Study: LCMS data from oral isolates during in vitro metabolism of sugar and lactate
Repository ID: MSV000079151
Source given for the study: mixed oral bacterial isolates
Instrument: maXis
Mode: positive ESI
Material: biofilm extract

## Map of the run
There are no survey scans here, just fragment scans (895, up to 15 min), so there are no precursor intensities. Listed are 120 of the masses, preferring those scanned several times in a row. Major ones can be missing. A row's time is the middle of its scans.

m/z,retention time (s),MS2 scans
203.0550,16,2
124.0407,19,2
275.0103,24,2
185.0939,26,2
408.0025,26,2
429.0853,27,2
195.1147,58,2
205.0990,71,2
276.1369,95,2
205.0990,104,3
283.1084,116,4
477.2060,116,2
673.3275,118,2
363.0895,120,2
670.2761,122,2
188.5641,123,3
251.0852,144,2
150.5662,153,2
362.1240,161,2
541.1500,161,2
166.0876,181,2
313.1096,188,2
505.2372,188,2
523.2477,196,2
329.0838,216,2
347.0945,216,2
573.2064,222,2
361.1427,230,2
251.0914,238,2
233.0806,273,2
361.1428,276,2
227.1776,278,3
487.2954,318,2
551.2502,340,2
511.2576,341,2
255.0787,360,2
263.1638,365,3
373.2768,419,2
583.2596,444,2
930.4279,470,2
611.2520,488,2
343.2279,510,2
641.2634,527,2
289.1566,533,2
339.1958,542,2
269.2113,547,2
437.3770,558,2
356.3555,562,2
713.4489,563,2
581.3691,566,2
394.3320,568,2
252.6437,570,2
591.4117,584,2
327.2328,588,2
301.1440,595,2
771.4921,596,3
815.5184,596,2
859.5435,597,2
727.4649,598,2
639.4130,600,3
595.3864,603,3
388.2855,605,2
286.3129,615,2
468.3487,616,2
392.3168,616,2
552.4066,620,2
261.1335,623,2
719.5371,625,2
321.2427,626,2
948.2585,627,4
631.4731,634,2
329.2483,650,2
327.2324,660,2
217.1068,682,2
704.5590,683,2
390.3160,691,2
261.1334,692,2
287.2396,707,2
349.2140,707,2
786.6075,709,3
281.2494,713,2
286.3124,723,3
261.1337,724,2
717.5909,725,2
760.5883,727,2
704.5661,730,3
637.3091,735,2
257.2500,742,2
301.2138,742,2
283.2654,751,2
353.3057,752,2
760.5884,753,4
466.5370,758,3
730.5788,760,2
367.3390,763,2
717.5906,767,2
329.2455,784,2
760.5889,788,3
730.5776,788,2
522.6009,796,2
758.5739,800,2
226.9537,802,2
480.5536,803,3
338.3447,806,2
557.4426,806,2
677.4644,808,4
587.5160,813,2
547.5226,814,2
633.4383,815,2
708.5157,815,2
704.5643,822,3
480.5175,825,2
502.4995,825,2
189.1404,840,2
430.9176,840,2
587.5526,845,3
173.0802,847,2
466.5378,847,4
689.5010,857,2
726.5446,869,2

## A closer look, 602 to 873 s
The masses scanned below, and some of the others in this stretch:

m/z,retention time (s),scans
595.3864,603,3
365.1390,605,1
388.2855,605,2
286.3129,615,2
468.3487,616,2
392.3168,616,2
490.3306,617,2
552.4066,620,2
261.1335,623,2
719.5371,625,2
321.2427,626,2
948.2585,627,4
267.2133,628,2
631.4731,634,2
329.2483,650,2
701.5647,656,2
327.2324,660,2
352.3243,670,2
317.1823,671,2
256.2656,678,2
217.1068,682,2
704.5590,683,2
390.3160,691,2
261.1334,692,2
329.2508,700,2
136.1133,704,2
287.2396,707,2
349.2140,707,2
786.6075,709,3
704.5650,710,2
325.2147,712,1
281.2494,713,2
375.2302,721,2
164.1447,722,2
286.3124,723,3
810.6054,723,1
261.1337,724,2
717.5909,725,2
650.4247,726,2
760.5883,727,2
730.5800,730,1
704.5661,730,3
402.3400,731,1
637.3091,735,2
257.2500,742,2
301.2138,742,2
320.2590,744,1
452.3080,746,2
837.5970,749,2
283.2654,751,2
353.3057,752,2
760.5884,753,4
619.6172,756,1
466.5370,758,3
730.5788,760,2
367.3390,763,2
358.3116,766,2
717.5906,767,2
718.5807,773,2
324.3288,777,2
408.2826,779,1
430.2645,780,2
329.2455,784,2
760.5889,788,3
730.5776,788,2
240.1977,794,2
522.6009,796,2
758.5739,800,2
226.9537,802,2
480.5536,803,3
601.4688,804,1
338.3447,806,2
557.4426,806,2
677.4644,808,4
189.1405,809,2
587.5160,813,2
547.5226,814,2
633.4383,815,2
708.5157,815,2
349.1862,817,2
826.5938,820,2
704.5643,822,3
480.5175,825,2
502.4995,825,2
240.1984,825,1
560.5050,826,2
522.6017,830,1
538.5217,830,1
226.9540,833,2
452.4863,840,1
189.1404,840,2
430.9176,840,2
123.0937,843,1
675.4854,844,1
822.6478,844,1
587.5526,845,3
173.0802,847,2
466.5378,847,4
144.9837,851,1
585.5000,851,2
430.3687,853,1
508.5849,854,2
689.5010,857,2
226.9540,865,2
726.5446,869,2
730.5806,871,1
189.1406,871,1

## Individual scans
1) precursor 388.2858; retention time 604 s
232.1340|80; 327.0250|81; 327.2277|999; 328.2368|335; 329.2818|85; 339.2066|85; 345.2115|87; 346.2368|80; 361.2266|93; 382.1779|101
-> Best ion formula, uncertain: C24H38NO3+. Confidence 0.54.
Assigned peaks: 232.1340 = C14H18NO2+ (loss of C10H20O); 327.2277 = C22H31O2+ (loss of C2H7NO); 329.2818 = C23H37O+ (loss of CHNO2); 346.2368 = C21H32NO3+ (loss of C3H6)

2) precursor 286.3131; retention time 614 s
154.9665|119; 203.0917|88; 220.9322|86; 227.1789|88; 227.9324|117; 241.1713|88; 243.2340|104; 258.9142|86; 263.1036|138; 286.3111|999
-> Best ion formula, uncertain: C18H40NO+. A better scan would help confirm this.

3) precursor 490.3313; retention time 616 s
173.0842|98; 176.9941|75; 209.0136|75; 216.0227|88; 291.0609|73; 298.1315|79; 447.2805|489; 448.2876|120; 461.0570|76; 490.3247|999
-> Composition C23H50NNaO6P+; not identified further. A better scan would help confirm this.

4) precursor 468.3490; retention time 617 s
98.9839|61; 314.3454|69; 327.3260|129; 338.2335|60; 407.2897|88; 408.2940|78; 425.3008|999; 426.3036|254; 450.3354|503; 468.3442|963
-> A weak lead: LPE O-18:0, C23H50NO6P, [M+H]+. A better scan would help confirm this. Confidence 0.66.
Assigned peaks: 98.9839 = H4O4P+; 327.3260 = C21H43O2+ (loss of C2H8NO4P); 407.2897 = C21H44O5P+ (loss of C2H7NO); 425.3008 = C21H46O6P+ (loss of C2H5N); 450.3354 = C23H49NO5P+ (loss of H2O); 468.3442 = C23H51NO6P+ (precursor)

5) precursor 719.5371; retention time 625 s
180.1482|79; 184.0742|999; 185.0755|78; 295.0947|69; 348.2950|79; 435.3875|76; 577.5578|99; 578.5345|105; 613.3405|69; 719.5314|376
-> A weak lead: PC 30:2, C38H72NO8P, [M+NH4]+. Confidence 0.57.

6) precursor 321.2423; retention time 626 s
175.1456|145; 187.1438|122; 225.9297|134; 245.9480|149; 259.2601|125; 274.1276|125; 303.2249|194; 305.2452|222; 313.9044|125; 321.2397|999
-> Best ion formula, uncertain: C20H33O3+. A better scan would help confirm this. Some main peaks are unassigned, so the spectrum may be mixed.

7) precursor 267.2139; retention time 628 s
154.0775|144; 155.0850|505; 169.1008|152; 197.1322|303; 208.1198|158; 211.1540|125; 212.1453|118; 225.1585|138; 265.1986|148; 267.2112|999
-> Best ion formula, uncertain: C20H27+. A better scan would help confirm this.

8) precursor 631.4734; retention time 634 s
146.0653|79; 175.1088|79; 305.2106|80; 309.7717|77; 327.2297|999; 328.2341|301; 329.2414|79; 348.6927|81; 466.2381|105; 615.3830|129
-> Best ion formula, uncertain: C40H64NaO4+. A better scan would help confirm this. Confidence 0.69.
Assigned peaks: 175.1088 = C10H16NaO+; 329.2414 = C20H34NaO2+

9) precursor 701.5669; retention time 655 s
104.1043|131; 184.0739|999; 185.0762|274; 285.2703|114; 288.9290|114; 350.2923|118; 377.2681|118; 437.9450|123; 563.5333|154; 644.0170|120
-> A weak lead: SM 34:2;O2, C39H77N2O6P, [M+H]+. Confidence 0.57.

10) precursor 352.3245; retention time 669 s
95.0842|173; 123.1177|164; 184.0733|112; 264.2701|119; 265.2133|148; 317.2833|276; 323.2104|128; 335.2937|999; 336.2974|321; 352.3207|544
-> Best ion formula, uncertain: C22H42NO2+. Confidence 0.54.
Assigned peaks: 95.0842 = C7H11+; 123.1177 = C9H15+; 264.2701 = C18H34N+ (loss of C4H8O2); 265.2133 = C17H29O2+ (loss of C5H13N); 317.2833 = C22H37O+ (loss of H2O + NH3); 335.2937 = C22H39O2+ (loss of NH3); 352.3207 = C22H42NO2+ (precursor)

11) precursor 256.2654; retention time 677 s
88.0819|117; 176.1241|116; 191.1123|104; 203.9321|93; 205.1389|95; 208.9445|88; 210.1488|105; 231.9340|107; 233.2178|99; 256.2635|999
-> Best ion formula, uncertain: C16H34NO+. A better scan would help confirm this.

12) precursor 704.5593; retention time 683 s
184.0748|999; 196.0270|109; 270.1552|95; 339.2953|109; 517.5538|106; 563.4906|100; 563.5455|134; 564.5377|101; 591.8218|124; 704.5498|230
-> Best ion formula, uncertain: C39H79NO7P+. Confidence 0.57.

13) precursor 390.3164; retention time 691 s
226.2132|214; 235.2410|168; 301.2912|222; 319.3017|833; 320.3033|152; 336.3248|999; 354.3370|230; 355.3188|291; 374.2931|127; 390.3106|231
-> Neutral losses: HCl to 354.3370.

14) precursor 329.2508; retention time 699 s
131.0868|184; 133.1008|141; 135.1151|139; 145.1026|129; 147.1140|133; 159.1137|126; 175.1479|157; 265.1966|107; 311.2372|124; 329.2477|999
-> Likely the lipid FA 22:6 (C22H32O2, [M+H]+). Confidence 0.78.
Assigned peaks: 131.0868 = C10H11+ (loss of C12H22O2); 133.1008 = C10H13+ (loss of C12H20O2); 135.1151 = C10H15+ (loss of C12H18O2); 145.1026 = C11H13+ (loss of C11H20O2); 175.1479 = C13H19+ (loss of C9H14O2); 265.1966 = C20H25+; 311.2372 = C22H31O+ (loss of H2O); 329.2477 = C22H33O2+ (precursor)

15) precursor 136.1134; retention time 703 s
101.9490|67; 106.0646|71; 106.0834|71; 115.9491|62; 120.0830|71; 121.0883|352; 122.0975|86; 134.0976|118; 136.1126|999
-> Best ion formula, uncertain: C9H14N+. Confidence 0.87.
Assigned peaks: 106.0646 = C7H8N+ (loss of C2H6); 122.0975 = C8H12N+ (loss of CH2); 136.1126 = C9H14N+ (precursor)

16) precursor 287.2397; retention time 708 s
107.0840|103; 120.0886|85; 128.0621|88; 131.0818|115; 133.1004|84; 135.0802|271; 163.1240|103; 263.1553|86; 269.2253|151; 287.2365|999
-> Best ion formula, uncertain: C20H31O+.

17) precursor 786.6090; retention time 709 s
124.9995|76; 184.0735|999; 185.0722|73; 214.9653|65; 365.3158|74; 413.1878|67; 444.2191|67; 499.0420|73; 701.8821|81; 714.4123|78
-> Best ion formula, uncertain: C44H85NO8P+. Confidence 0.74.
Assigned peaks: 124.9995 = C2H6O4P+

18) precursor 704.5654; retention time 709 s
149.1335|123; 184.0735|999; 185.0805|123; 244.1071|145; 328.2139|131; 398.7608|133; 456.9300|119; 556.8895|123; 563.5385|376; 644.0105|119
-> Best ion formula, uncertain: C39H79NO7P+. Confidence 0.75. Class: Glycerophospholipids. A better scan would help confirm this.
Assigned peaks: 149.1335 = C11H17+; 185.0805 = C9H13O4+; 244.1071 = C11H19NO3P+; 563.5385 = C37H71O3+ (loss of C2H8NO4P)

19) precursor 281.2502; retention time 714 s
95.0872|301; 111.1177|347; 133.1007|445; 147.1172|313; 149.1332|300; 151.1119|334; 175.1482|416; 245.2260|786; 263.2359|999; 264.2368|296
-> Likely the lipid FA 18:2 (C18H32O2, [M+H]+). Confidence 0.80.
Assigned peaks: 95.0872 = C7H11+ (loss of C11H22O2); 111.1177 = C8H15+ (loss of C10H18O2); 133.1007 = C10H13+; 147.1172 = C11H15+; 149.1332 = C11H17+ (loss of C7H16O2); 151.1119 = C10H15O+ (loss of C8H18O); 245.2260 = C18H29+ (loss of 2 H2O); 263.2359 = C18H31O+ (loss of H2O)

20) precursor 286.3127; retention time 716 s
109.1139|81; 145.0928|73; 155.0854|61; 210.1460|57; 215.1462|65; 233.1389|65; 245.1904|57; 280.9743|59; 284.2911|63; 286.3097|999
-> Best ion formula, uncertain: C18H40NO+. A better scan would help confirm this.

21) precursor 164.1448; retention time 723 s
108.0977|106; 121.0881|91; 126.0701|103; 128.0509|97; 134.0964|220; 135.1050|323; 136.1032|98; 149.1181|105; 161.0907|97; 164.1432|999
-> Best ion formula, uncertain: C11H18N+. Confidence 0.68.
Assigned peaks: 134.0964 = C9H12N+ (loss of C2H6); 164.1432 = C11H18N+ (precursor)

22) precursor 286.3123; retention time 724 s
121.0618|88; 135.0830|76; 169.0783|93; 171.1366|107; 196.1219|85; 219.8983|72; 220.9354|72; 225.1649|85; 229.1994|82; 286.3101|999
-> Best ion formula, uncertain: C18H40NO+. A better scan would help confirm this.

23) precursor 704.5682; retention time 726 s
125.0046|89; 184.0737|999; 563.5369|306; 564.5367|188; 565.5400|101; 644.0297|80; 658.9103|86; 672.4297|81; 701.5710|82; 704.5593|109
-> Ion C39H79NO7P+, likely [M+H]+ of C39H78NO7P; structure open. Confidence 0.89. Class: Glycerophospholipids. A better scan would help confirm this.
Assigned peaks: 563.5369 = C37H71O3+ (loss of C2H8NO4P); 564.5367 = C36H70NO3+ (loss of C3H9O4P)

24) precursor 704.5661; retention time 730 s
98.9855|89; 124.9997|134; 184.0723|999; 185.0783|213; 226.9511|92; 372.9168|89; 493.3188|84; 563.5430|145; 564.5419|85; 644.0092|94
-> Best ion formula, uncertain: C39H79NO7P+. A better scan would help confirm this. Confidence 0.71.
Assigned peaks: 98.9855 = H4O4P+; 124.9997 = C2H6O4P+; 184.0723 = C5H15NO4P+; 563.5430 = C37H71O3+ (loss of C2H8NO4P)

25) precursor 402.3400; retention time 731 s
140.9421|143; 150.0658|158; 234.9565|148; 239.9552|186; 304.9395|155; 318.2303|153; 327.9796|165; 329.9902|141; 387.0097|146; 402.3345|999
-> Best ion formula, uncertain: C26H44NO2+. A better scan would help confirm this. Some main peaks are unassigned, so the spectrum may be mixed.

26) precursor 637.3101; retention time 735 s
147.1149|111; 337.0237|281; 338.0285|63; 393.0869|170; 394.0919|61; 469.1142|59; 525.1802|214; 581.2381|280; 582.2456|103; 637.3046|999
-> Best ion formula, uncertain: C33H51O8P2+. Confidence 0.58.
Assigned peaks: 147.1149 = C11H15+; 393.0869 = C15H23O8P2+; 469.1142 = C21H27O8P2+ (loss of C12H24); 525.1802 = C25H35O8P2+ (loss of C8H16); 581.2381 = C29H43O8P2+ (loss of C4H8); 637.3046 = C33H51O8P2+ (precursor)
Chance of each structure for C33H50O8P2 [M+H]+: CC(C)(C)c1ccc(OP2(=O)OCC3(CO2)COP(=O)(Oc2ccc(C(C)(C)C)cc2C(C)(C)C)OC3)c(C(C)(C)C)c1 (0.47); other (0.53)

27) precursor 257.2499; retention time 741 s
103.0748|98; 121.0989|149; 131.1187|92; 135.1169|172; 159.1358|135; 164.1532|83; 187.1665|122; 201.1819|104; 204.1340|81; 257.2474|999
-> Best ion formula, uncertain: C16H33O2+.

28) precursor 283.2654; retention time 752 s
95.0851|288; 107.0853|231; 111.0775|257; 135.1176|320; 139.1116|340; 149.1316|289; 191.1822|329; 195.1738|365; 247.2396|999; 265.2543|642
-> A weak lead: FA 18:1, C18H34O2, [M+H]+. Confidence 0.68.
Assigned peaks: 95.0851 = C7H11+ (loss of C11H24O2); 107.0853 = C8H11+; 135.1176 = C10H15+; 139.1116 = C9H15O+ (loss of C9H20O); 149.1316 = C11H17+; 195.1738 = C13H23O+ (loss of C5H12O); 247.2396 = C18H31+ (loss of 2 H2O); 265.2543 = C18H33O+ (loss of H2O)

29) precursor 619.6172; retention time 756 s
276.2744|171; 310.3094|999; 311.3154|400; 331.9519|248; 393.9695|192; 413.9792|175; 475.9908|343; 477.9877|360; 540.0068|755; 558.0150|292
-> Best ion formula, uncertain: C40H79N2O2+. This ion alone may not settle the call. Some main peaks are unassigned, so the spectrum may be mixed.

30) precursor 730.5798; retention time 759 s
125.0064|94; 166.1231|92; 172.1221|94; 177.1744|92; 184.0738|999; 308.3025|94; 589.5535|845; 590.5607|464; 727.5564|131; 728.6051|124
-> Best ion formula, uncertain: C41H81NO7P+. Confidence 0.74. Class: Glycerophospholipids.
Assigned peaks: 166.1231 = C10H16NO+; 589.5535 = C39H73O3+ (loss of C2H8NO4P); 590.5607 = C35H77NO3P+ (loss of C6H4O4)

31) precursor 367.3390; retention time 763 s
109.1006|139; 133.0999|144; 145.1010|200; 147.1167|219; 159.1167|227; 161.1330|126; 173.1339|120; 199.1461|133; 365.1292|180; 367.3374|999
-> Tentative formulas, best first: C27H43+, score 0.65. Assuming C27H43+: fragments: 199.1461 C15H19+, 173.1339 C13H17+, 161.1330 C12H17+, 159.1167 C12H15+, 147.1167 C11H15+, 145.1010 C11H13+, 133.0999 C10H13+, 109.1006 C8H13+.

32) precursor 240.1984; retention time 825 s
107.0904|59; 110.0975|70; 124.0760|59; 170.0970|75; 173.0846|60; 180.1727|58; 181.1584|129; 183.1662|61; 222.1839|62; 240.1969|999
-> Best ion formula, uncertain: C14H26NO2+. A better scan would help confirm this.

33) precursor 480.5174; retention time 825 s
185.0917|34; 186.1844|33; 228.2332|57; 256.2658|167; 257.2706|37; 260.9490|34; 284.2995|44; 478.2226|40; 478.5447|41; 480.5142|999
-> Best ion formula, uncertain: C32H66NO+. A better scan would help confirm this.

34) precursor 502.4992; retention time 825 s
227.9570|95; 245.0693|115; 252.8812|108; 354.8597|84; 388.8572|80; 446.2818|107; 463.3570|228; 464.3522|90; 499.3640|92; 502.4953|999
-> Best ion formula, uncertain: C32H65NNaO+. This ion alone may not settle the call.

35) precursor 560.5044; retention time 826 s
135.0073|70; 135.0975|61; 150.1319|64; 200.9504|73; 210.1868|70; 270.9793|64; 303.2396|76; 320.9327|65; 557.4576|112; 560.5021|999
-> Composition C34H67NNaO3+; not identified further. This ion alone may not settle the call.

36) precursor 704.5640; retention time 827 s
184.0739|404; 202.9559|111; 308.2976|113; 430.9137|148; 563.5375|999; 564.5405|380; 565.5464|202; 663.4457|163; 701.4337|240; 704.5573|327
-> Best ion formula, uncertain: C39H79NO7P+. Confidence 0.74. Class: Glycerophospholipids.
Assigned peaks: 308.2976 = C20H38NO+; 563.5375 = C37H71O3+ (loss of C2H8NO4P); 704.5573 = C39H79NO7P+ (precursor)

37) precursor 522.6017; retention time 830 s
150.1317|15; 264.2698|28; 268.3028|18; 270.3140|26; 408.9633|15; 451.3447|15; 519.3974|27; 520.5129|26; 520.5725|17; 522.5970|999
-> Best ion formula, uncertain: C36H76N+. A better scan would help confirm this.

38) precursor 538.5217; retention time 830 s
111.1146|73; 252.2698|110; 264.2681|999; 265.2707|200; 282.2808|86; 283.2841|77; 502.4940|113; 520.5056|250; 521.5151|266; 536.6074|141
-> The fragments point to ceramide: Cer 18:1;O2/16:0, C34H67NO3, [M+H]+.
Assigned peaks: 252.2698 = C17H34N+; 264.2681 = C18H34N+; 282.2808 = C18H36NO+; 502.4940 = C34H64NO+ (loss of 2 H2O); 520.5056 = C34H66NO2+ (loss of H2O)

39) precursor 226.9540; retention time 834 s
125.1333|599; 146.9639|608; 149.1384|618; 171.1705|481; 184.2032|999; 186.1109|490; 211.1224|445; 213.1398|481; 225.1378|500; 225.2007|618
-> Unknown.

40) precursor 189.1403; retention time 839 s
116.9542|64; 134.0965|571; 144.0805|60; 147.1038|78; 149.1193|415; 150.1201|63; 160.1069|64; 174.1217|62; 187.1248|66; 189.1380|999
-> Composition C12H17N2+; not identified further. A better scan would help confirm this. Confidence 0.97.
Assigned peaks: 134.0965 = C9H12N+ (loss of C3H5N); 144.0805 = C10H10N+ (loss of C2H7N); 189.1380 = C12H17N2+ (precursor)

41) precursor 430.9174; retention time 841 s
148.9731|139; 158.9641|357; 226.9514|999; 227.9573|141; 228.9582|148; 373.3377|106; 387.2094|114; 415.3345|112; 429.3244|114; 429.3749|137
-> Likely salt cluster ion. A better scan would help confirm this. Confidence 0.72.

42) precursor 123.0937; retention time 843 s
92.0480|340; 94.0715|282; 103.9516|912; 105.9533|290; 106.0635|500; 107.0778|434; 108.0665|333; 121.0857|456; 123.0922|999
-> Best ion formula, uncertain: C7H11N2+. A better scan would help confirm this.

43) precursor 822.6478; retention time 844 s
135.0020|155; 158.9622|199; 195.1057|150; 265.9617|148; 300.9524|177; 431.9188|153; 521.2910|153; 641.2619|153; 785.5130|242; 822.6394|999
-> Best ion formula, uncertain: C46H89NNaO9+. This ion alone may not settle the call. Some main peaks are unassigned, so the spectrum may be mixed.

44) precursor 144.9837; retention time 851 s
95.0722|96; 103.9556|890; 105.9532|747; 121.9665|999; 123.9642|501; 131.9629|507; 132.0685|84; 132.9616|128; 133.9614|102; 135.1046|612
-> Likely inorganic or metal-containing ion. Confidence 0.80.

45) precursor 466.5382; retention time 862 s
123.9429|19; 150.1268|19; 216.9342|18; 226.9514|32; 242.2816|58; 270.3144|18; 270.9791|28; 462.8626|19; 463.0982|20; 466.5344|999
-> Best ion formula, uncertain: C32H68N+. A better scan would help confirm this.

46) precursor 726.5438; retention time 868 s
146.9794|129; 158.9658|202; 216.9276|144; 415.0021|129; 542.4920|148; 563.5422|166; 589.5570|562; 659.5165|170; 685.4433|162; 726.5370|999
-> Best ion formula, uncertain: C39H78NNaO7P+. This ion alone may not settle the call.

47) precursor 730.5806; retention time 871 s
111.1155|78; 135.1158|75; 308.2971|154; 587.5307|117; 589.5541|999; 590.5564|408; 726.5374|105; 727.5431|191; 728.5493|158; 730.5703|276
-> Ion C41H81NO7P+, likely [M+H]+ of C41H80NO7P; structure open. Confidence 0.81. Class: Glycerophospholipids.
Assigned peaks: 111.1155 = C8H15+; 135.1158 = C10H15+; 308.2971 = C20H38NO+; 589.5541 = C39H73O3+ (loss of C2H8NO4P); 730.5703 = C41H81NO7P+ (precursor)

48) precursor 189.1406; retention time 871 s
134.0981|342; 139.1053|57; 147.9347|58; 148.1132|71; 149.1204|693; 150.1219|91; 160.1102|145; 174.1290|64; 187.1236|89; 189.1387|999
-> Composition C12H17N2+; not identified further. A better scan would help confirm this. Confidence 0.97.
Assigned peaks: 148.1132 = C10H14N+ (loss of C2H3N); 160.1102 = C11H14N+ (loss of CH3N); 189.1387 = C12H17N2+ (precursor)

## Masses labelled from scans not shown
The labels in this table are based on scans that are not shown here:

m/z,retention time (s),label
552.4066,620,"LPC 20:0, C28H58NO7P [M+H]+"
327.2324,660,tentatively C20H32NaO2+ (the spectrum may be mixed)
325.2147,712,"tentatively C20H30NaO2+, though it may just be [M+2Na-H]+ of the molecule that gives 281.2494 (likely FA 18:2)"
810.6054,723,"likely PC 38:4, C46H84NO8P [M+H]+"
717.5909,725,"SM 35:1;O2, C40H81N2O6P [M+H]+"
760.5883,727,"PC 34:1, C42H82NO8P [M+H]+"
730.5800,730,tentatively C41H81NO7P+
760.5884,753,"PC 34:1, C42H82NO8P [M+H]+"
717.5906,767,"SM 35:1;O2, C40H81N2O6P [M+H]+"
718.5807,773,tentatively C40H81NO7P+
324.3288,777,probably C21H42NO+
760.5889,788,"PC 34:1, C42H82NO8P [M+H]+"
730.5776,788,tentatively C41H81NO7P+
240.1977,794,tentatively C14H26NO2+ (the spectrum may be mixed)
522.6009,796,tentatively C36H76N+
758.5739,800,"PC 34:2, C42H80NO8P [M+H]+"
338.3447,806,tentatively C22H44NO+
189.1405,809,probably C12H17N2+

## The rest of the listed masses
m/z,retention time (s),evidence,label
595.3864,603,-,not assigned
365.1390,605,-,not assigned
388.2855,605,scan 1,tentatively C24H38NO3+
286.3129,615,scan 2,tentatively C18H40NO+
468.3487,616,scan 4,"tentatively LPE O-18:0, C23H50NO6P [M+H]+"
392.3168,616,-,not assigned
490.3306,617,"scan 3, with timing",probably [M+Na]+ of the molecule that gives 468.3487 (tentatively LPE O-18:0)
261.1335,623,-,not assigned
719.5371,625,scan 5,"tentatively PC 30:2, C38H72NO8P [M+NH4]+"
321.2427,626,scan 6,tentatively C20H33O3+ (the spectrum may be mixed)
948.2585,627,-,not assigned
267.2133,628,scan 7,tentatively C20H27+
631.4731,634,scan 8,tentatively C40H64NaO4+
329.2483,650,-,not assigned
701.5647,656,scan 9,"tentatively SM 34:2;O2, C39H77N2O6P [M+H]+"
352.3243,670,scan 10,tentatively C22H42NO2+
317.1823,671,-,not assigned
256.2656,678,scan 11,tentatively C16H34NO+
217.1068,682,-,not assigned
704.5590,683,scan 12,tentatively C39H79NO7P+
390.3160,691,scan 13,not assigned
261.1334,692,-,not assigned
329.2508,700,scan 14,"likely FA 22:6, C22H32O2 [M+H]+"
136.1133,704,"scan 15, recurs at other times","tentatively C9H14N+ (perhaps background, or a peak's tail)"
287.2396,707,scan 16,tentatively C20H31O+
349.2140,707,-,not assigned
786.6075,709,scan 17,tentatively C44H85NO8P+
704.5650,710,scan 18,tentatively C39H79NO7P+
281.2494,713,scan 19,"likely FA 18:2, C18H32O2 [M+H]+"
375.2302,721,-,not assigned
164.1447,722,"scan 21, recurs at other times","tentatively C11H18N+ (perhaps background, or a peak's tail)"
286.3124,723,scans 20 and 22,tentatively C18H40NO+
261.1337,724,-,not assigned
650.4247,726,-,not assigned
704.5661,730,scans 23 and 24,probably C39H78NO7P [M+H]+
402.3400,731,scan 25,tentatively C26H44NO2+ (the spectrum may be mixed)
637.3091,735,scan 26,tentatively C33H51O8P2+
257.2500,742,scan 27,tentatively C16H33O2+
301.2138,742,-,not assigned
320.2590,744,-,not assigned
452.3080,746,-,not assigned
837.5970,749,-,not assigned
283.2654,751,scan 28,"tentatively FA 18:1, C18H34O2 [M+H]+"
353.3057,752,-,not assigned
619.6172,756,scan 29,tentatively C40H79N2O2+ (the spectrum may be mixed)
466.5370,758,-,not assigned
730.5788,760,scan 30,tentatively C41H81NO7P+
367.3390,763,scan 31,not assigned
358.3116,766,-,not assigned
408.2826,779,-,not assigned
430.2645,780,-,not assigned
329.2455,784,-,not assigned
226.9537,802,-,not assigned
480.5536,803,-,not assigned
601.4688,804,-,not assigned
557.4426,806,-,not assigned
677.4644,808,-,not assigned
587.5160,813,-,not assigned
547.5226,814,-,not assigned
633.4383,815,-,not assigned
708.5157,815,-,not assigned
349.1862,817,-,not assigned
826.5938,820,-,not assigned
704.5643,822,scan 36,tentatively C39H79NO7P+
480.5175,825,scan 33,tentatively C32H66NO+
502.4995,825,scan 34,tentatively C32H65NNaO+
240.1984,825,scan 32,tentatively C14H26NO2+
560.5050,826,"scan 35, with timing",probably [M+Na]+ of the molecule that gives 538.5217 (Cer 18:1;O2/16:0)
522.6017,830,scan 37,tentatively C36H76N+
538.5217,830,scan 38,"Cer 18:1;O2/16:0, C34H67NO3 [M+H]+"
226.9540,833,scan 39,not assigned
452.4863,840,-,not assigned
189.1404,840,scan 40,probably C12H17N2+
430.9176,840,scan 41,probably a salt cluster ion
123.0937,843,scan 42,tentatively C7H11N2+
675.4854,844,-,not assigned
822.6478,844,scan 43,tentatively C46H89NNaO9+ (the spectrum may be mixed)
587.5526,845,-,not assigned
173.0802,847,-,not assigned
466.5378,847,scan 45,tentatively C32H68N+
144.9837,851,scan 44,probably an inorganic or metal-containing ion
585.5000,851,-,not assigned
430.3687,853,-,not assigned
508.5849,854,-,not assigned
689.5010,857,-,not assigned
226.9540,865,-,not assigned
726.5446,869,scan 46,tentatively C39H78NNaO7P+
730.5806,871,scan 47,probably C41H80NO7P [M+H]+
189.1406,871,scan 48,probably C12H17N2+

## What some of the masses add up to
- At 616 s, 2 masses probably come from one molecule, tentatively LPE O-18:0 (C23H50NO6P): 468.3487 [M+H]+ and 490.3306 [M+Na]+.
- At 830 s, 2 masses probably come from one molecule, Cer 18:1;O2/16:0 (C34H67NO3): 538.5217 [M+H]+ and 560.5050 [M+Na]+.